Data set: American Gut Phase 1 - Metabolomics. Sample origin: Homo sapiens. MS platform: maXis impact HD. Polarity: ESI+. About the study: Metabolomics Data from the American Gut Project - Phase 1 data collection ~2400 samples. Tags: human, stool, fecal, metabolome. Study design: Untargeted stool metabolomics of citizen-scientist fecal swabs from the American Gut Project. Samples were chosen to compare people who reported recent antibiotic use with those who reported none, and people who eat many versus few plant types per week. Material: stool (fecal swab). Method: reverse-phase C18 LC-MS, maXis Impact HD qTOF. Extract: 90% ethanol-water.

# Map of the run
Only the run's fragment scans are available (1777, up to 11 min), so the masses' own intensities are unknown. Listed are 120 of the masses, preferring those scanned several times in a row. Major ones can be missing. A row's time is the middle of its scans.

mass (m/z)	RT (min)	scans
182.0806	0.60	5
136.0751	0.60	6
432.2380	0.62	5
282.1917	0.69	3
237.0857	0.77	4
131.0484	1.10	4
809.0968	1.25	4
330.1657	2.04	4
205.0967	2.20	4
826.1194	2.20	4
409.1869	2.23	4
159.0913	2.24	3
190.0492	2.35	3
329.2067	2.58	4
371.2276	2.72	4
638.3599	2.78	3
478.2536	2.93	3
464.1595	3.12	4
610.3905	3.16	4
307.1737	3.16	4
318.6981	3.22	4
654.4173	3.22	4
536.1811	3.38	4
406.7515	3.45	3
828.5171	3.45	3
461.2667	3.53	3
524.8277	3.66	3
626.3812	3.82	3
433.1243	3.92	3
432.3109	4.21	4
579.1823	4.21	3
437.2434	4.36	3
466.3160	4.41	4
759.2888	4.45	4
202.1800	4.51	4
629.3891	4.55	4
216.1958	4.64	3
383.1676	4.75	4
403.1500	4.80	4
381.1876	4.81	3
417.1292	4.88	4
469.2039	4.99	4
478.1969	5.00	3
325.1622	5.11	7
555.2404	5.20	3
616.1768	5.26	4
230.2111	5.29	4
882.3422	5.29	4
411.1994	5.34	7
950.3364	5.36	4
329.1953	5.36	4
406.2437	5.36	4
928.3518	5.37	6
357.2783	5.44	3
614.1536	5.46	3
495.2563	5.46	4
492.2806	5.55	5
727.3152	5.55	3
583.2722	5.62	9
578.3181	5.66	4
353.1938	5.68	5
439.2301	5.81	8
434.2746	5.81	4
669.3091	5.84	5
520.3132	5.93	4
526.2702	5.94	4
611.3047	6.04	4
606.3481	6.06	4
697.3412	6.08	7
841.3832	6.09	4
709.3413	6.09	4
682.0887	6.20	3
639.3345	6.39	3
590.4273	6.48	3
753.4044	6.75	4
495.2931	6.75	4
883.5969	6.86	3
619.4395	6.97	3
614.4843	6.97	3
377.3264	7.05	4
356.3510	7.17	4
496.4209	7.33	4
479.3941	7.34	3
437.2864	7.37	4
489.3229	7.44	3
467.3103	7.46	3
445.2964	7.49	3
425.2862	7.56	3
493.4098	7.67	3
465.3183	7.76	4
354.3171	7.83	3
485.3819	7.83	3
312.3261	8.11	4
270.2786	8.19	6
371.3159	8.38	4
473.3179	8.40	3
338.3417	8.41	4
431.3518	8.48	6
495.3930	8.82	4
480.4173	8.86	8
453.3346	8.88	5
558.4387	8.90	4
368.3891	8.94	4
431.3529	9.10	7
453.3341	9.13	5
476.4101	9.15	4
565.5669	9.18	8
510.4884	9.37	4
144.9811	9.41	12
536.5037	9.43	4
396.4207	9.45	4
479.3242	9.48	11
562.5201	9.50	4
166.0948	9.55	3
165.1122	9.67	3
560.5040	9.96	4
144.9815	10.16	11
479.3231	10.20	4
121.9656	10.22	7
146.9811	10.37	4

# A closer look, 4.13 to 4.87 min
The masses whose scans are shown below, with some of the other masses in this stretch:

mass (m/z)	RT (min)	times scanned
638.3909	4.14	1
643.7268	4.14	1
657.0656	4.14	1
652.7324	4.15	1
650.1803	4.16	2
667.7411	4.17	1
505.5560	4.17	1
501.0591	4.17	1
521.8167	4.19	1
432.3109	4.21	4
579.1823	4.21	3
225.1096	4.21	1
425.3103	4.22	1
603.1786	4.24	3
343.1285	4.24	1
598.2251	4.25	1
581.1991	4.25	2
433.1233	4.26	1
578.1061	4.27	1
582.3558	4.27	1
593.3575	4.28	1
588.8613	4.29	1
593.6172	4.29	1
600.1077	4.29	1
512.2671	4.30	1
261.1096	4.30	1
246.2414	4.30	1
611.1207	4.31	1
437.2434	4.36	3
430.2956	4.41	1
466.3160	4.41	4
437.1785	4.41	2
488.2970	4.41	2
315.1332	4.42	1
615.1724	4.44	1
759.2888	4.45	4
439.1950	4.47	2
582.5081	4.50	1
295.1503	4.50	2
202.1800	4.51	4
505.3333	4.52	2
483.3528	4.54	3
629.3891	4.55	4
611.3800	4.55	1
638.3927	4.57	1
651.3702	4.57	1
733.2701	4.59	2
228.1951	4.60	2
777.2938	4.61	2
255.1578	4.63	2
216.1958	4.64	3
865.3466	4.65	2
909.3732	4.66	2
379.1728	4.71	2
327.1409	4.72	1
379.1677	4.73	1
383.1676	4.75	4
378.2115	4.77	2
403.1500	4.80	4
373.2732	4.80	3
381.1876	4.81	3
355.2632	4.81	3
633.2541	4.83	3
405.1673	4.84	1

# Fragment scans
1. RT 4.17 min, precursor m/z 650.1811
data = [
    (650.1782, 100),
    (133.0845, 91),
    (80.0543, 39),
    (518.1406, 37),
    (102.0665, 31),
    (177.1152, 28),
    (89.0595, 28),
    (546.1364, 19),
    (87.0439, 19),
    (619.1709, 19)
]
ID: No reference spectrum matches. Formula: undetermined. Small ions: 89.0595 C4H9O2+, 87.0439 C4H7O2+. Often a marker: 89.0595 (polyethylene glycol unit); isomers are possible.

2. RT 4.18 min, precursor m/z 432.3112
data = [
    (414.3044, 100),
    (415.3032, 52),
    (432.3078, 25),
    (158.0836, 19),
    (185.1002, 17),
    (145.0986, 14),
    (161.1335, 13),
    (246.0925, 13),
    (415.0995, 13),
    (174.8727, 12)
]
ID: The ion is C26H42NO4+.

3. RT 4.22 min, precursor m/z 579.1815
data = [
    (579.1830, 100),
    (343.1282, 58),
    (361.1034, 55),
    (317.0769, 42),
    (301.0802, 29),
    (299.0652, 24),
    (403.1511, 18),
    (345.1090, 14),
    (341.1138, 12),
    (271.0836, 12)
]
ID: Ion C26H31N2O13+, likely [M+H]+ of C26H30N2O13; structure open. Confidence 0.97. Likely class: Organooxygen compounds.
Annotated peaks: 579.1830: C26H31N2O13+ precursor | 403.1511: C25H23O5+ | 361.1034: C17H17N2O7+ | 343.1282: C18H19N2O5+ | 341.1138: C23H17O3+ | 317.0769: C15H13N2O6+ | 301.0802: C15H13N2O5+ | 299.0652: C15H11N2O5+ | 271.0836: C18H11N2O+
Ranked candidates for C26H30N2O13 [M+H]+: Cc1nc(C)c(C(=O)OC(C)C)c(-c2cccc([N+](=O)[O-])c2)c1C(=O)OCCOC1OC(C(=O)O)C(O)C(O)C1O (in silico) (0.19) | something else (0.81)

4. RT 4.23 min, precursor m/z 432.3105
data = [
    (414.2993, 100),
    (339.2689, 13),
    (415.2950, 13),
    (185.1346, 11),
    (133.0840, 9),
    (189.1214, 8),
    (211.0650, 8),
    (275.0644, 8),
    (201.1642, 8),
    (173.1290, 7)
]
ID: The ion is C26H42NO4+. Confidence 1.00.
Annotated peaks: 414.2993: C26H40NO3+ (loss of H2O)

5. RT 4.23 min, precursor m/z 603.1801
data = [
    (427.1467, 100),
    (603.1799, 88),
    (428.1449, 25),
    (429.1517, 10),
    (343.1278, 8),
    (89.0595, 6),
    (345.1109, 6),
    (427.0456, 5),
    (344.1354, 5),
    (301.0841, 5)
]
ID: Tentative composition C26H32N2NaO13+. Confidence 0.52.
Annotated peaks: 603.1799: C26H32N2NaO13+ precursor | 427.0456: C15H16NaO13+ (loss of C11H16N2) | 345.1109: C10H21N2O11+ | 301.0841: C20H13O3+ | 89.0595: C4H9O2+

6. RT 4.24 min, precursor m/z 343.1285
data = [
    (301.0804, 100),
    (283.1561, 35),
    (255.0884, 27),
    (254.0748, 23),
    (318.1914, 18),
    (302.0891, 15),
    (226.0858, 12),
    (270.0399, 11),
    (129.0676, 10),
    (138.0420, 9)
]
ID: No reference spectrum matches. Formula: undetermined. Losses from the precursor: C3H6 to 301.0804.

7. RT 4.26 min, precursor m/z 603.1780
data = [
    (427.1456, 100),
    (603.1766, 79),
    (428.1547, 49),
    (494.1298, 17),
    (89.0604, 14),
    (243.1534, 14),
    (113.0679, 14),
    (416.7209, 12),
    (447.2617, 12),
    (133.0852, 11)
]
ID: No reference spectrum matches. Formula: undetermined. Losses from the precursor: C6H8O6 to 427.1456.

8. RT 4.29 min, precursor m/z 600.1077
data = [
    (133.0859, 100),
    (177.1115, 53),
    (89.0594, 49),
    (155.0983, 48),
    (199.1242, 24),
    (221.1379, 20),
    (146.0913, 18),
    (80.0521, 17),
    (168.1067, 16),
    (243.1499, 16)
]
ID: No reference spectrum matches. Formula: undetermined. Small ions: 146.0913 C5H12N3O2+, 133.0859 C6H13O3+, 89.0594 C4H9O2+. Often a marker: 133.0859 (polyethylene glycol unit), 89.0594 (polyethylene glycol unit); isomers are possible.

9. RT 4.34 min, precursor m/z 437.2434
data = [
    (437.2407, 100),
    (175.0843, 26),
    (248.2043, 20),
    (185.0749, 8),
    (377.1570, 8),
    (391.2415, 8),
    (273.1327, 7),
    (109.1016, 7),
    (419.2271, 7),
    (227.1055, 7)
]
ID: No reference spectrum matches. Formula: undetermined. Small ions: 109.1016 C8H13+.

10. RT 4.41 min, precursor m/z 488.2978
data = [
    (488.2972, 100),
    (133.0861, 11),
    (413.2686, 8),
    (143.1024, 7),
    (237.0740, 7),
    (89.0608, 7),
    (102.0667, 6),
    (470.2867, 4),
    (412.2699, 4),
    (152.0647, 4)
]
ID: Ion C26H43NNaO6+, likely [M+Na]+ of C26H43NO6; structure open.

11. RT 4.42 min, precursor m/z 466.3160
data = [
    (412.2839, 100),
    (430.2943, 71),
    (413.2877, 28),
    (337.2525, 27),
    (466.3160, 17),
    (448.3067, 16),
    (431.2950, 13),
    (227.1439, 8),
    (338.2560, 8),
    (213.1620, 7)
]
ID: Comes out with scan 10, and together they fit one molecule, C26H43NO6, as [M+Na]+ there and [M+H]+ here. Level 2: glycocholic acid | C26H43NO6 | [M+H]+ | CC(CCC(=O)NCC(=O)O)C1CCC2C3C(O)CC4CC(O)CCC4(C)C3CC(O)C12C. Class: Steroids and steroid derivatives.
Annotated peaks: 466.3160: C26H44NO6+ precursor | 430.2943: C26H40NO4+ (loss of 2 H2O) | 412.2839: C26H38NO3+ (loss of 3 H2O) | 337.2525: C24H33O+ | 213.1620: C16H21+

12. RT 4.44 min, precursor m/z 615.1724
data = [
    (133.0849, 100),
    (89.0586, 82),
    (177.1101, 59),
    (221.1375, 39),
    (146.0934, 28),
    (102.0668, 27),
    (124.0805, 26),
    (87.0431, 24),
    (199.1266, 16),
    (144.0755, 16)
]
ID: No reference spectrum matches. Formula: undetermined. Small ions: 144.0755 C5H10N3O2+, 89.0586 C4H9O2+, 87.0431 C4H7O2+. Often a marker: 89.0586 (polyethylene glycol unit); isomers are possible.

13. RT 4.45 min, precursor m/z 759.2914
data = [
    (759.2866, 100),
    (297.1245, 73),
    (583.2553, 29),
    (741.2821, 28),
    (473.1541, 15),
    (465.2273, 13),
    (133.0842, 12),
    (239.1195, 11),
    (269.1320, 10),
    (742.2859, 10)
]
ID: Ion C39H43N4O12+, likely [M+H]+ of C39H42N4O12; structure open. Confidence 0.82. Likely class: Tetrapyrroles and derivatives. This scan alone may not settle the call.

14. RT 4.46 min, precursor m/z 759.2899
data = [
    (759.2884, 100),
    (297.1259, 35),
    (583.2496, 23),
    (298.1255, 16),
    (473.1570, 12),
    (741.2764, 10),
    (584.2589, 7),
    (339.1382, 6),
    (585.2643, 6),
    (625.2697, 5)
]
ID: Ion C39H43N4O12+, likely [M+H]+ of C39H42N4O12; structure open. This scan alone may not settle the call. Confidence 0.80.
Annotated peaks: 759.2884: C39H43N4O12+ precursor | 741.2764: C39H41N4O11+ (loss of H2O)

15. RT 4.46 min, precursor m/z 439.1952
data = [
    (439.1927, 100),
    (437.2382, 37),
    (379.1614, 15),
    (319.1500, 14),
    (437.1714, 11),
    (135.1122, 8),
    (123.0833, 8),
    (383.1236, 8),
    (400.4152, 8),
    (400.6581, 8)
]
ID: Tentative composition C20H32NaO9+. This scan alone may not settle the call.

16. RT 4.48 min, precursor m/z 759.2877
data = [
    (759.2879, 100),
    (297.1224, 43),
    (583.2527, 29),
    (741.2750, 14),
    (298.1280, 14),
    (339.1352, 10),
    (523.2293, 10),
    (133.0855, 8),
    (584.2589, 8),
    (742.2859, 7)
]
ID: Ion C39H43N4O12+, likely [M+H]+ of C39H42N4O12; structure open. Confidence 0.81. Likely class: Tetrapyrroles and derivatives. This scan alone may not settle the call.
Annotated peaks: 759.2879: C39H43N4O12+ precursor | 741.2750: C39H41N4O11+ (loss of H2O) | 583.2527: C33H35N4O6+ (loss of C6H8O6) | 339.1352: C24H19O2+ | 297.1224: C17H17N2O3+ | 133.0855: C6H13O3+

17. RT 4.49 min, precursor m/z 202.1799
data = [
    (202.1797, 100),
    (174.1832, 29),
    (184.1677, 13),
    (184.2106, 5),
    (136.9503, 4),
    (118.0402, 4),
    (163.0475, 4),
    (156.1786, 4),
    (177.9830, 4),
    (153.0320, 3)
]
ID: Ion C11H24NO2+, likely [M+H]+ of C11H23NO2; structure open.

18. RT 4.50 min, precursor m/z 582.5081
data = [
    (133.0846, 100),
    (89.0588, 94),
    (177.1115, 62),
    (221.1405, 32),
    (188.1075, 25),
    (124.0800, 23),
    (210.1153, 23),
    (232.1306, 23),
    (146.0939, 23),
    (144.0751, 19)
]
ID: Tentative composition C35H68NO5+. Confidence 0.83.
Annotated peaks: 232.1306: C14H18NO2+

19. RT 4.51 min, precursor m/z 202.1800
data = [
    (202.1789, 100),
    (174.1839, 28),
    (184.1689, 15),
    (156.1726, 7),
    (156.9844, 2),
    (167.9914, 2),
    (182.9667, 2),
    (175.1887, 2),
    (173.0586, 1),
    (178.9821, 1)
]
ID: Ion C11H24NO2+, likely [M+H]+ of C11H23NO2; structure open. This scan alone may not settle the call. Confidence 0.80.
Annotated peaks: 202.1789: C11H24NO2+ precursor | 184.1689: C11H22NO+ (loss of H2O) | 174.1839: C10H24NO+ (loss of CO)

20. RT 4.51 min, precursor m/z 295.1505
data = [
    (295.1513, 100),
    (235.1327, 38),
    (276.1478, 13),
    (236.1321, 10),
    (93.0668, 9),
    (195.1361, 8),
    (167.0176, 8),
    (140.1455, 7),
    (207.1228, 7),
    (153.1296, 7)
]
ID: Tentative composition C14H24NaO5+. This scan alone may not settle the call.

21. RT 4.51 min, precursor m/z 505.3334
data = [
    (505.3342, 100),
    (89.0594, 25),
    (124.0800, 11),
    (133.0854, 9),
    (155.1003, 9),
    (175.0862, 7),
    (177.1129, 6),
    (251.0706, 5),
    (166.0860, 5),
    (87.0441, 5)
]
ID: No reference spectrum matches. Formula: undetermined. Small ions: 133.0854 C6H13O3+, 89.0594 C4H9O2+, 87.0441 C4H7O2+. Often a marker: 133.0854 (polyethylene glycol unit), 89.0594 (polyethylene glycol unit); isomers are possible.

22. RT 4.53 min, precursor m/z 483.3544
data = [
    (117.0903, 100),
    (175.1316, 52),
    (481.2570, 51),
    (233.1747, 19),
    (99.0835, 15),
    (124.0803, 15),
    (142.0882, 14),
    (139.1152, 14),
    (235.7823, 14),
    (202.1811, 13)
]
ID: Tentatively PPG (8), CC(O)COC(C)COC(C)COC(C)COC(C)COC(C)COC(C)COC(C)CO (C24H50O9, [M+H]+). Much of the strong signal is not assigned to this ion.

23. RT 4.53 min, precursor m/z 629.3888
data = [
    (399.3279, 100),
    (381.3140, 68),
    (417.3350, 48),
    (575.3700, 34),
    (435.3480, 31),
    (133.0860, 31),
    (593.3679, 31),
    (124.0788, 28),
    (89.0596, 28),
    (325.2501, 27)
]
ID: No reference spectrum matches. Formula: undetermined. Small ions: 133.0860 C6H13O3+, 89.0596 C4H9O2+. Often a marker: 133.0860 (polyethylene glycol unit), 89.0596 (polyethylene glycol unit); isomers are possible.

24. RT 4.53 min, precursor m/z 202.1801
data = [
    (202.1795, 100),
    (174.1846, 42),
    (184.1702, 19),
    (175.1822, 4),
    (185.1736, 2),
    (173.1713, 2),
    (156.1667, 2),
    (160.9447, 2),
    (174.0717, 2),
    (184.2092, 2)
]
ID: Ion C11H24NO2+, likely [M+H]+ of C11H23NO2; structure open. This scan alone may not settle the call. Confidence 0.82.
Annotated peaks: 202.1795: C11H24NO2+ precursor | 174.1846: C10H24NO+ (loss of CO)

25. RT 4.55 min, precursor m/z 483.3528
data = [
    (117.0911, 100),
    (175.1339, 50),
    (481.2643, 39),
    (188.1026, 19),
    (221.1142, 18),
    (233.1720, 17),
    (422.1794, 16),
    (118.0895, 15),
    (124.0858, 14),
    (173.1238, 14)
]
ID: Likely PPG (8), CC(O)COC(C)COC(C)COC(C)COC(C)COC(C)COC(C)COC(C)CO (C24H50O9, [M+H]+).

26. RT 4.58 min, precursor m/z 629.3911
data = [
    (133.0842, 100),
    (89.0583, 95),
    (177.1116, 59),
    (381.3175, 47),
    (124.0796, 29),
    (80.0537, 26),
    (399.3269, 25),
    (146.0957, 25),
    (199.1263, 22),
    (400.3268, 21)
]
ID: Tentative composition C33H57O11+. This scan alone may not settle the call.

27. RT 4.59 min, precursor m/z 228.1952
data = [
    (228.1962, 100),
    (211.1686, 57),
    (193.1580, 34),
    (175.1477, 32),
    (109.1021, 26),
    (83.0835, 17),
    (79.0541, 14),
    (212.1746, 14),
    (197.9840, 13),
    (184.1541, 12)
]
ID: The ion is C13H26NO2+.

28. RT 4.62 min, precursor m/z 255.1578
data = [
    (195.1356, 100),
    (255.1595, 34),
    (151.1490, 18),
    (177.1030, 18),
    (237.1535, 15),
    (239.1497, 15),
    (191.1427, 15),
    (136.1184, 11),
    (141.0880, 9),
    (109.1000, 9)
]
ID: Tentative composition C14H23O4+. This scan alone may not settle the call. Much of the strong signal is not assigned to this ion.

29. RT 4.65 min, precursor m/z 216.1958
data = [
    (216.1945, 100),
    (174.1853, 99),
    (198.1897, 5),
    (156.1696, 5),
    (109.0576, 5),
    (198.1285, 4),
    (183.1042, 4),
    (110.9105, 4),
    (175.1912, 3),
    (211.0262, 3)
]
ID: The ion is C12H26NO2+. This scan alone may not settle the call. Confidence 0.94.
Annotated peaks: 216.1945: C12H26NO2+ precursor | 174.1853: C10H24NO+ (loss of C2H2O)
Ranked candidates for C12H25NO2 [M+H]+: 4-(hexylamino)butyl acetate, CCCCCCNCCCCOC(C)=O (0.16) | 8-(dimethylamino)octyl acetate, CC(=O)OCCCCCCCCN(C)C (0.13) | something else (0.71)

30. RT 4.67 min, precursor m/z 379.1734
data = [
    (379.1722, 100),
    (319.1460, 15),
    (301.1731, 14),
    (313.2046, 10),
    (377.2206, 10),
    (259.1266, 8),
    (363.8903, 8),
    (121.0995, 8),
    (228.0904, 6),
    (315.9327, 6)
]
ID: The ion is C18H28NaO7+. This scan alone may not settle the call.

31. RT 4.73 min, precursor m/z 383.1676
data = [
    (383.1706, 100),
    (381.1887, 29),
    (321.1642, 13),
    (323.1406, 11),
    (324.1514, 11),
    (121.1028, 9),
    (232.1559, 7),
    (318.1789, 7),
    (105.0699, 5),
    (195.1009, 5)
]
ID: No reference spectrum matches. Formula: undetermined. Small ions: 105.0699 C8H9+.

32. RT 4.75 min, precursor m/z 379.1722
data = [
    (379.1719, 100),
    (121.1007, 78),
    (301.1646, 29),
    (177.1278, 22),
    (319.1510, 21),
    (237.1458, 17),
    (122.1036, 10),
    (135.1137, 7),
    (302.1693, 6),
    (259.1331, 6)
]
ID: Ion C18H28NaO7+, likely [M+Na]+ of C18H28O7; structure open. Confidence 0.93.
Annotated peaks: 379.1719: C18H28NaO7+ precursor | 319.1510: C16H24NaO5+ (loss of C2H4O2) | 301.1646: C15H25O6+ (loss of C3H3NaO) | 259.1331: C16H19O3+ | 121.1007: C9H13+

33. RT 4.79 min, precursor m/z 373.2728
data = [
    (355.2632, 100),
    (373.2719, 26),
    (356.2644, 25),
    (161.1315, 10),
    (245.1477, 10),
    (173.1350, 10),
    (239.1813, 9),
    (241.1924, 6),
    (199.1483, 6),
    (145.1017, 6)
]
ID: The ion is C24H37O3+. Confidence 0.98. Likely class: Steroids and steroid derivatives.
Annotated peaks: 373.2719: C24H37O3+ precursor | 355.2632: C24H35O2+ (loss of H2O) | 241.1924: C18H25+ (loss of C6H12O3) | 199.1483: C15H19+ (loss of C9H18O3) | 161.1315: C12H17+

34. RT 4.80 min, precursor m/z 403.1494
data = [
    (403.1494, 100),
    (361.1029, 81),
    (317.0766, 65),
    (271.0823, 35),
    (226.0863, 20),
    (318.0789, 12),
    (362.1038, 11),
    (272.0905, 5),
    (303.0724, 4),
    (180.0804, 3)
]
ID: Tentatively Cc1nc(C)c(C(=O)OC(C)C)c(-c2cccc([N+](=O)[O-])c2)c1C(=O)OCCO (C20H22N2O7, [M+H]+). Confidence 0.66. Likely class: Benzene and substituted derivatives.
Annotated peaks: 403.1494: C20H23N2O7+ precursor | 361.1029: C17H17N2O7+ (loss of C3H6) | 317.0766: C15H13N2O6+ (loss of C5H10O) | 272.0905: C15H14NO4+ (loss of C5H9NO3) | 271.0823: C15H13NO4+• | 226.0863: C14H12NO2+ (loss of C6H11NO5)
Ranked candidates for C20H22N2O7 [M+H]+: Cc1nc(C)c(C(=O)OC(C)C)c(-c2cccc([N+](=O)[O-])c2)c1C(=O)OCCO (0.66) | Cc1nc(C)c(C(=O)OC(C)C)c(-c2ccccc2[N+](=O)[O-])c1C(=O)OCCO (0.07) | something else (0.27)

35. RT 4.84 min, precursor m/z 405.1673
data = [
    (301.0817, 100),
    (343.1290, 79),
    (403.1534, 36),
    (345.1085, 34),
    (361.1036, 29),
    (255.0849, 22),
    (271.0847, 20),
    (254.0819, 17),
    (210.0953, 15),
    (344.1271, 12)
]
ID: Ion C20H25N2O7+, likely [M+H]+ of C20H24N2O7; structure open. Confidence 0.94. Likely class: Benzene and substituted derivatives.
Annotated peaks: 343.1290: C18H19N2O5+ (loss of C2H6O2) | 301.0817: C15H13N2O5+ (loss of C5H12O2) | 271.0847: C18H11N2O+ | 255.0849: C12H15O6+ (loss of C8H10N2O) | 254.0819: C18H10N2+• | 210.0953: C7H16NO6+ (loss of C13H9NO)
Ranked candidates for C20H24N2O7 [M+H]+: CC1=C(C(=O)OCCO)C(c2cccc([N+](=O)[O-])c2)C(C(=O)OC(C)C)=C(C)N1 (0.18) | CCCOC(=O)C1=C(C)NC(C)=C(C(=O)OCCO)C1c1cccc([N+](=O)[O-])c1 (in silico) (0.03) | something else (0.79)

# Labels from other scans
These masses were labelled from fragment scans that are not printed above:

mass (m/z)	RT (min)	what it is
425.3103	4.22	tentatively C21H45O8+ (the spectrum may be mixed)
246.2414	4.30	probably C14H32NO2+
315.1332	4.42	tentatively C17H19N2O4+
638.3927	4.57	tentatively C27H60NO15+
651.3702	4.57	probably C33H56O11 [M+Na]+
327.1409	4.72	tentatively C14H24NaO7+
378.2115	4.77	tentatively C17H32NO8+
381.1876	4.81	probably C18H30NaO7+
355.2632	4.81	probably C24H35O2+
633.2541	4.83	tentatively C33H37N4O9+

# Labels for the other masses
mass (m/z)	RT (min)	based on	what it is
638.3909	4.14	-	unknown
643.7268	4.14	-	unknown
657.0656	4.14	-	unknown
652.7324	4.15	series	likely a PEG-type polymer or detergent, in a series 44.026 Da apart in neutral mass
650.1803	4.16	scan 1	unknown
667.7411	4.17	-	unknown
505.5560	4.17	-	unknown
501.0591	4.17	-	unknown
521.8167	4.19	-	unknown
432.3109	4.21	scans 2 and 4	probably C26H42NO4+
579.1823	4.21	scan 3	probably C26H30N2O13 [M+H]+
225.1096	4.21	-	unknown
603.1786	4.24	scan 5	tentatively C26H32N2NaO13+
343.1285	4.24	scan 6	unknown
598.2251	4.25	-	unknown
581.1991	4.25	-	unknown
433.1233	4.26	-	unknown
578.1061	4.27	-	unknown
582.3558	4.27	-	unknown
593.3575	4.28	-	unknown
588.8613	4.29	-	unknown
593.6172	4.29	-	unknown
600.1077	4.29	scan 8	unknown
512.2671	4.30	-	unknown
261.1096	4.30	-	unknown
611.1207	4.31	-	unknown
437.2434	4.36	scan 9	unknown
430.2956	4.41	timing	probably [M+H-2H2O]+ of the molecule that gives 466.3160 (putatively glycocholic acid)
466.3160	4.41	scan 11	putatively glycocholic acid, C26H43NO6 [M+H]+
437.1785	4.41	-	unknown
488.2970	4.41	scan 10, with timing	probably [M+Na]+ of the molecule that gives 466.3160 (putatively glycocholic acid)
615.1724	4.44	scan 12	unknown
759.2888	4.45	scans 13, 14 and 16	probably C39H42N4O12 [M+H]+
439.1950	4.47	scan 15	tentatively C20H32NaO9+
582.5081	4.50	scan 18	tentatively C35H68NO5+
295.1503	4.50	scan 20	tentatively C14H24NaO5+
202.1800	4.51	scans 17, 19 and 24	probably C11H23NO2 [M+H]+
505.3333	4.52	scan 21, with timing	probably [M+Na]+ of the molecule that gives 483.3528 (likely PPG (8)), usually a lab contaminant
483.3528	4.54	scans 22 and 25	likely PPG (8), C24H50O9 [M+H]+, usually a lab contaminant
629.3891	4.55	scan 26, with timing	probably [M+H]+ of the molecule that gives 651.3702 (C33H56O11)
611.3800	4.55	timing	probably [M+H-H2O]+ of the molecule that gives 651.3702 (C33H56O11)
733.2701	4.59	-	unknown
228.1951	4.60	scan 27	probably C13H26NO2+
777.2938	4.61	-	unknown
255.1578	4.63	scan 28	tentatively C14H23O4+ (the spectrum may be mixed)
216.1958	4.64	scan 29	probably C12H26NO2+
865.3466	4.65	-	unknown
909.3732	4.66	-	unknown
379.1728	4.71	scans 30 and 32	probably C18H28O7 [M+Na]+
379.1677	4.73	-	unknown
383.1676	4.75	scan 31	unknown
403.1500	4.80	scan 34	tentatively Cc1nc(C)c(C(=O)OC(C)C)c(-c2cccc([N+](=O)[O-])c2)c1C(=O)OCCO, C20H22N2O7 [M+H]+
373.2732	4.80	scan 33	C24H37O3+
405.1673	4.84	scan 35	probably C20H24N2O7 [M+H]+

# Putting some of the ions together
- At 4.41 min, 3 masses probably come from one molecule, putatively glycocholic acid (C26H43NO6): 466.3160 [M+H]+, 488.2970 [M+Na]+ and 430.2956 [M+H-2H2O]+.
- At 4.54 min, 2 masses probably come from one molecule, likely PPG (8) (C24H50O9), usually a lab contaminant: 483.3528 [M+H]+ and 505.3333 [M+Na]+.
- At 4.57 min, 3 masses probably come from one molecule, C33H56O11: 651.3702 [M+Na]+, 629.3891 [M+H]+ and 611.3800 [M+H-H2O]+.